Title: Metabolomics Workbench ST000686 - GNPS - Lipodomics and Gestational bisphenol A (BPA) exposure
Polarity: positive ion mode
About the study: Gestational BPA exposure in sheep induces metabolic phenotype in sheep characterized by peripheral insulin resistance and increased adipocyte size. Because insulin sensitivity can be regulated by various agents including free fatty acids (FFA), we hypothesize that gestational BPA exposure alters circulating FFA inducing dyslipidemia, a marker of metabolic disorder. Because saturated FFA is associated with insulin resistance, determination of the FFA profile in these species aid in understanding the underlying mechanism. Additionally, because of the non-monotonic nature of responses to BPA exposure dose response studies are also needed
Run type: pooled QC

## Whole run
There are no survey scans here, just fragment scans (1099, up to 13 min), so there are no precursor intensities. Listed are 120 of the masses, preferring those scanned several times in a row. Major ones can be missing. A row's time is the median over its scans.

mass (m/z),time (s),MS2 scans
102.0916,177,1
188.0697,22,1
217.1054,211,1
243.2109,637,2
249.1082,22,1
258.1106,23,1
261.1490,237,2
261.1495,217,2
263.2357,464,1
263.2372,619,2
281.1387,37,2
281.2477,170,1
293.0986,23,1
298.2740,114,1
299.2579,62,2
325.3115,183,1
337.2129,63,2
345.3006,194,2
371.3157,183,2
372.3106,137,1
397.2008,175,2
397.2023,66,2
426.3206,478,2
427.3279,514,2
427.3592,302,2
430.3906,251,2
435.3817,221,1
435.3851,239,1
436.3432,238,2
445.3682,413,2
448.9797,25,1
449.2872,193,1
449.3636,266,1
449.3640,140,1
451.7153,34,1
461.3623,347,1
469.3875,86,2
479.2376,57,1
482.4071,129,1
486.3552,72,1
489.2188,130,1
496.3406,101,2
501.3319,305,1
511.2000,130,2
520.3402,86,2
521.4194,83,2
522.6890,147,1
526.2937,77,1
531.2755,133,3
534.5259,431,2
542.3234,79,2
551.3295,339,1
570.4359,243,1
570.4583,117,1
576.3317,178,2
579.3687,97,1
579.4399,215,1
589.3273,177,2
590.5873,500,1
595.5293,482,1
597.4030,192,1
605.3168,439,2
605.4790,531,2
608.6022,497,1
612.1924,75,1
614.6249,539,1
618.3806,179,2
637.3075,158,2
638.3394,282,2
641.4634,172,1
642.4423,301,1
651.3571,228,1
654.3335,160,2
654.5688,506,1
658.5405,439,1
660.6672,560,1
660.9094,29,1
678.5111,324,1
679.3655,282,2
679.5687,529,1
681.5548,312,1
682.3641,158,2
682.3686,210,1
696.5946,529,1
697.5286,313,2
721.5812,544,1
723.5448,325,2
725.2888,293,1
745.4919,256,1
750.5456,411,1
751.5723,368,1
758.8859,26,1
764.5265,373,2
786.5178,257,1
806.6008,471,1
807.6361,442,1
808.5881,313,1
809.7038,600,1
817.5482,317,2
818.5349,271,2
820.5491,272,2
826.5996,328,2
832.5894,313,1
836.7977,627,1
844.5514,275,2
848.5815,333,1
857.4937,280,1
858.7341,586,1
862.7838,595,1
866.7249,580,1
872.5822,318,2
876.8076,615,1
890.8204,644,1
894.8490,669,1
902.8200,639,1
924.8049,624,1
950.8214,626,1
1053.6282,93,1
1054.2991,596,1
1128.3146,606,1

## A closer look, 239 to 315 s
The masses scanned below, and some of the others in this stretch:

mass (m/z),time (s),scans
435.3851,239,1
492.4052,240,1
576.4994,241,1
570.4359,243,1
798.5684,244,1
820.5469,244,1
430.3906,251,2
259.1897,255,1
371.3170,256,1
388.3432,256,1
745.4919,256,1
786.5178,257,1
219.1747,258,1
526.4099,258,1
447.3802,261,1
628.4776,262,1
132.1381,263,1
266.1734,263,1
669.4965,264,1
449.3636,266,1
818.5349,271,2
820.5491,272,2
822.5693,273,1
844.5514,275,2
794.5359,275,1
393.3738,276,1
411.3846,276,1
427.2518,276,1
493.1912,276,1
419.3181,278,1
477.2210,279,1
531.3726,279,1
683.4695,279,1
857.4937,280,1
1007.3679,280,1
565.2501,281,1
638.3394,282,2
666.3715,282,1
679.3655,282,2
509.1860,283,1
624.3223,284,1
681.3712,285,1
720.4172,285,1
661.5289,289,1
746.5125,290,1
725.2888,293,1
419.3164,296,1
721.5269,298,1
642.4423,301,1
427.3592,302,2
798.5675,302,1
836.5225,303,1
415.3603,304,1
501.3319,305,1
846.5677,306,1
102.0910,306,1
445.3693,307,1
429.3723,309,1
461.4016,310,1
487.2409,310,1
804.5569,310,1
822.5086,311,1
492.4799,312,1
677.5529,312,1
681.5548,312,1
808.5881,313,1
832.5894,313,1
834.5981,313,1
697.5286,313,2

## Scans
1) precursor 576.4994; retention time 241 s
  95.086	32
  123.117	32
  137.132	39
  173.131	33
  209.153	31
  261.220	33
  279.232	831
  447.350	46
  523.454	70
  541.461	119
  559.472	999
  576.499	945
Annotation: Ion C36H66NO4+, likely [M+NH4]+ of C36H62O4; structure open. Likely class: Fatty Acyls.
Peak formulas, by exact mass: 279.232: C18H31O2+; 523.454: C36H59O2+ (loss of 2 H2O + NH3); 541.461: C36H61O3+ (loss of H2O + NH3); 559.472: C36H63O4+ (loss of NH3); 576.499: precursor

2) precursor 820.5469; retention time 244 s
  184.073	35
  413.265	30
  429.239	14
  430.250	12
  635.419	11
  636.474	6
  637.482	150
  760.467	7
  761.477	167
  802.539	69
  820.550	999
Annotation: Likely the lipid PC 36:4;O (C44H80NO9P, [M+Na]+).
Peak formulas, by exact mass: 761.477: C41H71NaO9P+ (loss of C3H9N); 802.539: C44H78NNaO8P+ (loss of H2O); 820.550: precursor

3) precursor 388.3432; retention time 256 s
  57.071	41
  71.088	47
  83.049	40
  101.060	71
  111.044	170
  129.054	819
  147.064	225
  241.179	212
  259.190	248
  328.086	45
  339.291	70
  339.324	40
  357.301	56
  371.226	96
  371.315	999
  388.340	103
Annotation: Composition C22H46NO4+; not identified further. Likely class: Fatty Acyls.
Peak formulas, by exact mass: 83.049: C5H7O+; 101.060: C5H9O2+; 111.044: C6H7O2+; 129.054: C6H9O3+; 147.064: C6H11O4+; 259.190: C14H27O4+ (loss of C8H19N); 339.291: C21H39O3+; 357.301: C21H41O4+ (loss of CH5N); 371.315: C22H43O4+ (loss of NH3); 388.340: precursor

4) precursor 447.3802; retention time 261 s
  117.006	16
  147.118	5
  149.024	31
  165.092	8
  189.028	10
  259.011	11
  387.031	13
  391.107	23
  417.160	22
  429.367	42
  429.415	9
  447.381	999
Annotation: Neutral losses: H2O to 429.367. Fragments with one fitting formula: 165.092 C10H13O2+, 147.118 C11H15+.

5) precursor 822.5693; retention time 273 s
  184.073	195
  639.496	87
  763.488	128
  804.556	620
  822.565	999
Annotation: Likely the lipid PC 38:6;O (C46H80NO9P, [M+H]+).
Peak formulas, by exact mass: 184.073: C5H15NO4P+; 763.488: C43H72O9P+ (loss of C3H9N); 804.556: C46H79NO8P+ (loss of H2O); 822.565: precursor

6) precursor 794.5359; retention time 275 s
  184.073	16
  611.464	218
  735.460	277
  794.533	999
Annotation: Likely the lipid PC 34:3;O (C42H78NO9P, [M+Na]+).
Peak formulas, by exact mass: 735.460: C39H69NaO9P+ (loss of C3H9N); 794.533: precursor

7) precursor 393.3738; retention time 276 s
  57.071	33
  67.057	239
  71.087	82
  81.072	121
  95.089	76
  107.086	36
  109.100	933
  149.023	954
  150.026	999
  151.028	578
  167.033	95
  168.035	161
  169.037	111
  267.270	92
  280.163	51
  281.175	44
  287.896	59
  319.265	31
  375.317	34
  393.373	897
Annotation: Composition C26H49O2+; not identified further. Another ion of the same compound would help confirm this.

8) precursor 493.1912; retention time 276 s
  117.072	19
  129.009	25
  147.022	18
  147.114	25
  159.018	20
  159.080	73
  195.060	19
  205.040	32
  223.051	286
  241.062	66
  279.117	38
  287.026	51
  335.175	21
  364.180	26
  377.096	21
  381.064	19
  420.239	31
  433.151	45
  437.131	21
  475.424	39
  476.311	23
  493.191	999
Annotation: [M+H]+ of C25H34O6P2; a weak lead is CC(C)(C)c1ccccc1OP1OCC2(CO1)COP(Oc1ccccc1C(C)(C)C)OC2 or something close to it. Likely class: Benzene and substituted derivatives. A better scan would help confirm this.
Peak formulas, by exact mass: 159.080: C11H11O+; 223.051: C11H12O3P+; 279.117: C22H15+; 381.064: C17H19O6P2+ (loss of C8H16); 493.191: precursor
Ranked candidates for C25H34O6P2 [M+H]+: CC(C)(C)c1ccccc1OP1OCC2(CO1)COP(Oc1ccccc1C(C)(C)C)OC2 16%; CC(C)(C)c1ccc(OP2OCC3(COP(Oc4ccccc4)OC3)CO2)c(C(C)(C)C)c1 (in silico) 9%; none of these 75%

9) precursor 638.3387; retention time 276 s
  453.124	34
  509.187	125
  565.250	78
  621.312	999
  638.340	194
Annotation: Best ion formula, uncertain: C33H54NO7P2+.
Peak formulas, by exact mass: 509.187: C25H35O7P2+ (loss of C8H19N); 565.250: C29H43O7P2+ (loss of C4H11N); 621.312: C33H51O7P2+ (loss of NH3); 638.340: precursor
Ranked candidates for C33H50O7P2 [M+NH4]+: CC(C)(C)c1ccc(OP2OCC3(CO2)COP(=O)(Oc2ccc(C(C)(C)C)cc2C(C)(C)C)OC3)c(C(C)(C)C)c1 39%; none of these 61%

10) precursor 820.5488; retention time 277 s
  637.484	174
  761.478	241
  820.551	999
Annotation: Best ion formula, uncertain: C44H80NNaO9P+. A better scan would help confirm this.

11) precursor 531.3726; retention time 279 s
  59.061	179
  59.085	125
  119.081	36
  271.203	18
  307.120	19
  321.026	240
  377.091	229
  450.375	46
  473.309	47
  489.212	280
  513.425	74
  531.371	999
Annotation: Fragments with one fitting formula: 119.081 C4H11N2O2+, 59.085 C4H11+, 59.061 C2H7N2+.

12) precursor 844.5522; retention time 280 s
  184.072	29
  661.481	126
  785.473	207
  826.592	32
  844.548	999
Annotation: Elutes with scan 5, and together they fit one molecule, C46H80NO9P, as [M+H]+ there and [M+Na]+ here. Likely the lipid PC 38:6;O (C46H80NO9P, [M+Na]+).
Peak formulas, by exact mass: 785.473: C43H71NaO9P+ (loss of C3H9N); 844.548: precursor

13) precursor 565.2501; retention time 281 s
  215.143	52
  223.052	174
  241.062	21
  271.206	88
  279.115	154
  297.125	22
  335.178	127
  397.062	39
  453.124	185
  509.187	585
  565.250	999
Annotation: Best ion formula, uncertain: C29H43O7P2+.
Peak formulas, by exact mass: 215.143: C15H19O+; 223.052: C11H12O3P+; 271.206: C19H27O+; 397.062: C17H19O7P2+ (loss of C12H24); 453.124: C21H27O7P2+ (loss of C8H16); 509.187: C25H35O7P2+ (loss of C4H8); 565.250: precursor

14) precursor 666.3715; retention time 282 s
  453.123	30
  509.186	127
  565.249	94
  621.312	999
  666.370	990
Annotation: Neutral losses: C2H7N to 621.312. Formula candidates: C31H56NO14+, score 0.37.

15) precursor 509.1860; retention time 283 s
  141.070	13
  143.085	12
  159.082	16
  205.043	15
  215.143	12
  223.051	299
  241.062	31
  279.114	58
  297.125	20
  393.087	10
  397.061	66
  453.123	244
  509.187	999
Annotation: Reads as metal adduct ion.

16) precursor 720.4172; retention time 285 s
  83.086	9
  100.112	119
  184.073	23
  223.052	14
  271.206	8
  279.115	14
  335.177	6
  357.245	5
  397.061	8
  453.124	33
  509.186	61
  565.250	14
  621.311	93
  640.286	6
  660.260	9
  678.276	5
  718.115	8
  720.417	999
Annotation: Fragments with one fitting formula: 100.112 C6H14N+, 83.086 C6H11+.

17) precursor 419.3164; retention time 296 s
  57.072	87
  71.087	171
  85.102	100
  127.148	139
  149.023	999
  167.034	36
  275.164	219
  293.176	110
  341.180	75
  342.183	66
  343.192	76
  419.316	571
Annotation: [M+H]+ of C26H42O4; probably Diisononyl phthalate, CC(C)CCCCCCOC(=O)c1ccccc1C(=O)OCCCCCCC(C)C or a near isomer. Likely class: Benzene and substituted derivatives.
Peak formulas, by exact mass: 85.102: C6H13+; 127.148: C9H19+; 149.023: C8H5O3+; 275.164: C17H23O3+ (loss of C9H20O); 419.316: precursor

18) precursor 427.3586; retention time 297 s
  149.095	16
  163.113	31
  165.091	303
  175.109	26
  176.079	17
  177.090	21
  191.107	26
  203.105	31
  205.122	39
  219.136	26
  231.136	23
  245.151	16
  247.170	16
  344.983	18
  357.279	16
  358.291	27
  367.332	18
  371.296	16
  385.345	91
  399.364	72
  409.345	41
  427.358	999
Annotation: Best ion formula, uncertain: C29H47O2+.
Peak formulas, by exact mass: 149.095: C10H13O+; 165.091: C10H13O2+; 177.090: C11H13O2+; 191.107: C12H15O2+; 203.105: C13H15O2+; 205.122: C13H17O2+; 247.170: C16H23O2+ (loss of C13H24); 357.279: C24H37O2+ (loss of C5H10); 371.296: C25H39O2+ (loss of C4H8); 385.345: C27H45O+ (loss of C2H2O); 399.364: C28H47O+ (loss of CO); 409.345: C29H45O+ (loss of H2O); 427.358: precursor

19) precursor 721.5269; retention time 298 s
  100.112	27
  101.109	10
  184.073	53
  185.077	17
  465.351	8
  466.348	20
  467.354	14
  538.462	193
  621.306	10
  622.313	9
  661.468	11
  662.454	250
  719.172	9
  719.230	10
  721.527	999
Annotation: Ion C39H75N2NaO6P+, likely [M+Na]+ of C39H75N2O6P; structure open. Likely class: Sphingolipids.
Peak formulas, by exact mass: 100.112: C6H14N+; 661.468: C36H67N2NaO5P+ (loss of C3H8O); 662.454: C36H66NNaO6P+ (loss of C3H9N); 721.527: precursor

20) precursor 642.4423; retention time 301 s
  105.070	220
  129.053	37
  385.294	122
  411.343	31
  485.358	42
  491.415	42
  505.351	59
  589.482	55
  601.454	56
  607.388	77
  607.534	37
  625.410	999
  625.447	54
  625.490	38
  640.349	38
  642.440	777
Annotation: Best ion formula, uncertain: C38H60NO7+.
Peak formulas, by exact mass: 105.070: C8H9+; 385.294: C22H41O5+; 505.351: C30H49O6+ (loss of C8H11NO); 625.410: C38H57O7+ (loss of NH3); 642.440: precursor
Ranked candidates for C38H56O7 [M+NH4]+: CCCCCCCCCCCCCCCC(=O)OCC(O)C1OC(c2ccc(C)cc2)OC2COC(c3ccc(C)cc3)OC21 (in silico) 10%; none of these 90%

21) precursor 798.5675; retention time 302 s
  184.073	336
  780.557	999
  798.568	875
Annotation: Ion C44H81NO9P+, likely [M+H]+ of C44H80NO9P; structure open. Likely class: Glycerophospholipids.
Peak formulas, by exact mass: 184.073: C5H15NO4P+; 780.557: C44H79NO8P+ (loss of H2O); 798.568: precursor

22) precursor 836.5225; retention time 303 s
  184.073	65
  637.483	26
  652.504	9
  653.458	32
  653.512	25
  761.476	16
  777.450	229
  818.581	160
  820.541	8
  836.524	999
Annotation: Comes out with scan 21, and together they fit one molecule, C44H80NO9P, as [M+H]+ there and [M+K]+ here. Likely the lipid PC 36:4;O (C44H80NO9P, [M+K]+). Another ion of the same compound would help confirm this.
Peak formulas, by exact mass: 777.450: C41H71KO9P+ (loss of C3H9N); 836.524: precursor

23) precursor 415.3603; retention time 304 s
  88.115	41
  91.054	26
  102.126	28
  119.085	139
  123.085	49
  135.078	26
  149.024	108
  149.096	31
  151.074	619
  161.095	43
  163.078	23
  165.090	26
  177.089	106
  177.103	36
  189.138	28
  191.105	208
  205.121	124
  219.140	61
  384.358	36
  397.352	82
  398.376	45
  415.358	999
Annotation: Formula candidates: C28H47O2+, score 0.84. Assuming C28H47O2+: assigned product ions: 205.121 C13H17O2+, 191.105 C12H15O2+, 165.090 C10H13O2+, 161.095 C11H13O+, 151.074 C9H11O2+, 149.096 C10H13O+, 119.085 C9H11+, 91.054 C7H7+.

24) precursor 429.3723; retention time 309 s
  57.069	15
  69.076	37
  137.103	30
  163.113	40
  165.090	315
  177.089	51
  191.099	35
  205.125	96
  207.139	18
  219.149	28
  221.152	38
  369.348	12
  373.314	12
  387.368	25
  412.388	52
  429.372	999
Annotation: Best ion formula, uncertain: C29H49O2+. The call may need more than this one scan.
Peak formulas, by exact mass: 57.069: C4H9+; 165.090: C10H13O2+; 207.139: C13H19O2+; 221.152: C14H21O2+; 429.372: precursor
Ranked candidates for C29H48O2 [M+H]+: CCC(CCC(C)C1CCC2C3C(=O)C=C4CC(O)CCC4(C)C3CCC12C)C(C)C 22%; Stigmastane-3,6-dione, CCC(CCC(C)C1CCC2C3CC(=O)C4CC(=O)CCC4(C)C3CCC12C)C(C)C 3%; CCC(CCC(C)C1CCC2C3C(C=O)=C4CC(O)CCC4(C)C3CCC12C)C(C)C 3%; none of these 72%

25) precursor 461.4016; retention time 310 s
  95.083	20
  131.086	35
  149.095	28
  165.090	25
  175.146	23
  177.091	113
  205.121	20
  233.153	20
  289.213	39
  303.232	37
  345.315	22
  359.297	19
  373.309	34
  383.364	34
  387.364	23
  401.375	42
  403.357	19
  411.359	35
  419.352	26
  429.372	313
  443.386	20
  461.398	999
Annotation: Ion C30H53O3+, likely [M+H]+ of C30H52O3; structure open.
Peak formulas, by exact mass: 131.086: C10H11+; 149.095: C10H13O+; 165.090: C10H13O2+; 177.091: C11H13O2+; 205.121: C13H17O2+; 233.153: C15H21O2+; 303.232: C20H31O2+ (loss of C10H22O); 345.315: C24H41O+ (loss of C6H12O2); 373.309: C25H41O2+ (loss of C5H12O); 387.364: C27H47O+ (loss of C3H6O2); 401.375: C28H49O+ (loss of C2H4O2); 403.357: C27H47O2+ (loss of C3H6O); 411.359: C29H47O+; 419.352: C27H47O3+ (loss of C3H6); 429.372: C29H49O2+ (loss of CH4O); 443.386: C30H51O2+ (loss of H2O); 461.398: precursor
Ranked candidates for C30H52O3 [M+H]+: COC12OC(C)(CCCC(C)CCCC(C)CCCC(C)C)CCC1=C(C)C(=O)C(C)=C2C 23%; COCc1c(C)c(C)c(O)c2c1OC(C)(CCCC(C)CCCC(C)CCCC(C)C)CC2 11%; COCc1c(C)c2c(c(C)c1O)CCC(C)(CCCC(C)CCCC(C)CCCC(C)C)O2 6%; COC1Cc2c(C)c(O)c(C)c(C)c2OC1(C)CCCC(C)CCCC(C)CCCC(C)C 6%; COC(C)(CCCC(C)CCCC(C)CCCC(C)C)CCC1=C(C)C(=O)C(C)=C(C)C1=O 6%; none of these 48%

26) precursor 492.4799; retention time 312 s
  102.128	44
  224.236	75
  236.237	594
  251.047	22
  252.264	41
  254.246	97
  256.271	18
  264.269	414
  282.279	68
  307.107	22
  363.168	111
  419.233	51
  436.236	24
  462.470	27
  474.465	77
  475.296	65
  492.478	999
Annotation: Composition C32H62NO2+; not identified further. Likely class: Sphingolipids.
Peak formulas, by exact mass: 102.128: C6H16N+; 224.236: C15H30N+; 236.237: C16H30N+; 254.246: C16H32NO+; 264.269: C18H34N+; 282.279: C18H36NO+; 474.465: C32H60NO+ (loss of H2O); 492.478: precursor

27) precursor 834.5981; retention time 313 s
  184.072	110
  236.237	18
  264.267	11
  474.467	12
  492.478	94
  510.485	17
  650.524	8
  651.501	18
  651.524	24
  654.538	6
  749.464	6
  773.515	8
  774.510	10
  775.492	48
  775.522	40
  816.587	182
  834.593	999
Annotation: Neutral losses: H2O to 816.587, C3H9N to 775.522.

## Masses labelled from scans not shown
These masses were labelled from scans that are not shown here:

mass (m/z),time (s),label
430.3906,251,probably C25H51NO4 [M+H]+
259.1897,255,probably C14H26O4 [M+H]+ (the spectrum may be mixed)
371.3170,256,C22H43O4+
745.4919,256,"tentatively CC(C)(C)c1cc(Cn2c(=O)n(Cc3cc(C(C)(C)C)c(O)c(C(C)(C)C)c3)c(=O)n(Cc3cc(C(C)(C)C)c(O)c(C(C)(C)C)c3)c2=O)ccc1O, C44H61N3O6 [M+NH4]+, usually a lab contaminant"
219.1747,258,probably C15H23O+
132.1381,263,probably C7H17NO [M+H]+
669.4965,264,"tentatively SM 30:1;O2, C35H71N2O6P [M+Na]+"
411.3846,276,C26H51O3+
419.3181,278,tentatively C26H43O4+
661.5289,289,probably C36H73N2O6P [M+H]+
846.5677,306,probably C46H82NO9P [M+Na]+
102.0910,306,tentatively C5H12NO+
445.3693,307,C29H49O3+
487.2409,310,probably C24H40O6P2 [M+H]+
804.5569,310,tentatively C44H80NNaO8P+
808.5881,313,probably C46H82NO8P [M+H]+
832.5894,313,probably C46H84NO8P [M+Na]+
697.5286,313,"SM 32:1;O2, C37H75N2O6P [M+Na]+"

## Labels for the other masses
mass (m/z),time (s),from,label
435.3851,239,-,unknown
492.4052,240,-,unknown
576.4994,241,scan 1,probably C36H62O4 [M+NH4]+
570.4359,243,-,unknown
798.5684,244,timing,probably [M+H]+ of the molecule that gives 820.5469 (likely PC 36:4;O)
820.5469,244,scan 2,"likely PC 36:4;O, C44H80NO9P [M+Na]+"
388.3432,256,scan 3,C22H46NO4+
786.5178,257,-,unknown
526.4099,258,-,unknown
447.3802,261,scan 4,unknown
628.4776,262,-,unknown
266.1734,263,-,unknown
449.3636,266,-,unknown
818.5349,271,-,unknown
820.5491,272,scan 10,tentatively C44H80NNaO9P+
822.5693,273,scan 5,"likely PC 38:6;O, C46H80NO9P [M+H]+"
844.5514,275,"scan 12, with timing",probably [M+Na]+ of the molecule that gives 822.5693 (likely PC 38:6;O)
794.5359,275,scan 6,"likely PC 34:3;O, C42H78NO9P [M+Na]+"
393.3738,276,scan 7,probably C26H49O2+
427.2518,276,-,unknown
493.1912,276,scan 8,"tentatively CC(C)(C)c1ccccc1OP1OCC2(CO1)COP(Oc1ccccc1C(C)(C)C)OC2 or an isomer, C25H34O6P2 [M+H]+, usually a lab contaminant"
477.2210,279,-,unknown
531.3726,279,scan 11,unknown
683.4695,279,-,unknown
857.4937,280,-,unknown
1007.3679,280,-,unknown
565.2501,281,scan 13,tentatively C29H43O7P2+
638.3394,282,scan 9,tentatively C33H54NO7P2+
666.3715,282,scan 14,unknown
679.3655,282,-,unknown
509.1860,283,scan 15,probably a metal adduct ion
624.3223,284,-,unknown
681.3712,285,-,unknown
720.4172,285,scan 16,unknown
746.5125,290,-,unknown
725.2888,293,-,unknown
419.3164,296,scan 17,"likely Diisononyl phthalate or an isomer, C26H42O4 [M+H]+, usually a lab contaminant"
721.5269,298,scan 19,probably C39H75N2O6P [M+Na]+
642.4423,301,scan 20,tentatively C38H60NO7+
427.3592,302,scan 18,tentatively C29H47O2+
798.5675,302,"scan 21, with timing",probably [M+H]+ of the molecule that gives 836.5225 (likely PC 36:4;O)
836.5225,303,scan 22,"likely PC 36:4;O, C44H80NO9P [M+K]+"
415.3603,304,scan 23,unknown
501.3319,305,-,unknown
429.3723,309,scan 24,tentatively C29H49O2+
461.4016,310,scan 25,probably C30H52O3 [M+H]+
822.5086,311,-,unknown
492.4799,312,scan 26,C32H62NO2+
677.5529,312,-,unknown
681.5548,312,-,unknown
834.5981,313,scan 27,unknown

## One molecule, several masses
- At 244 s, 2 masses probably come from one molecule, likely PC 36:4;O (C44H80NO9P): 820.5469 [M+Na]+ and 798.5684 [M+H]+.
- At 273 s, 2 masses probably come from one molecule, likely PC 38:6;O (C46H80NO9P): 822.5693 [M+H]+ and 844.5514 [M+Na]+.
- At 303 s, 2 masses probably come from one molecule, likely PC 36:4;O (C44H80NO9P): 836.5225 [M+K]+ and 798.5675 [M+H]+.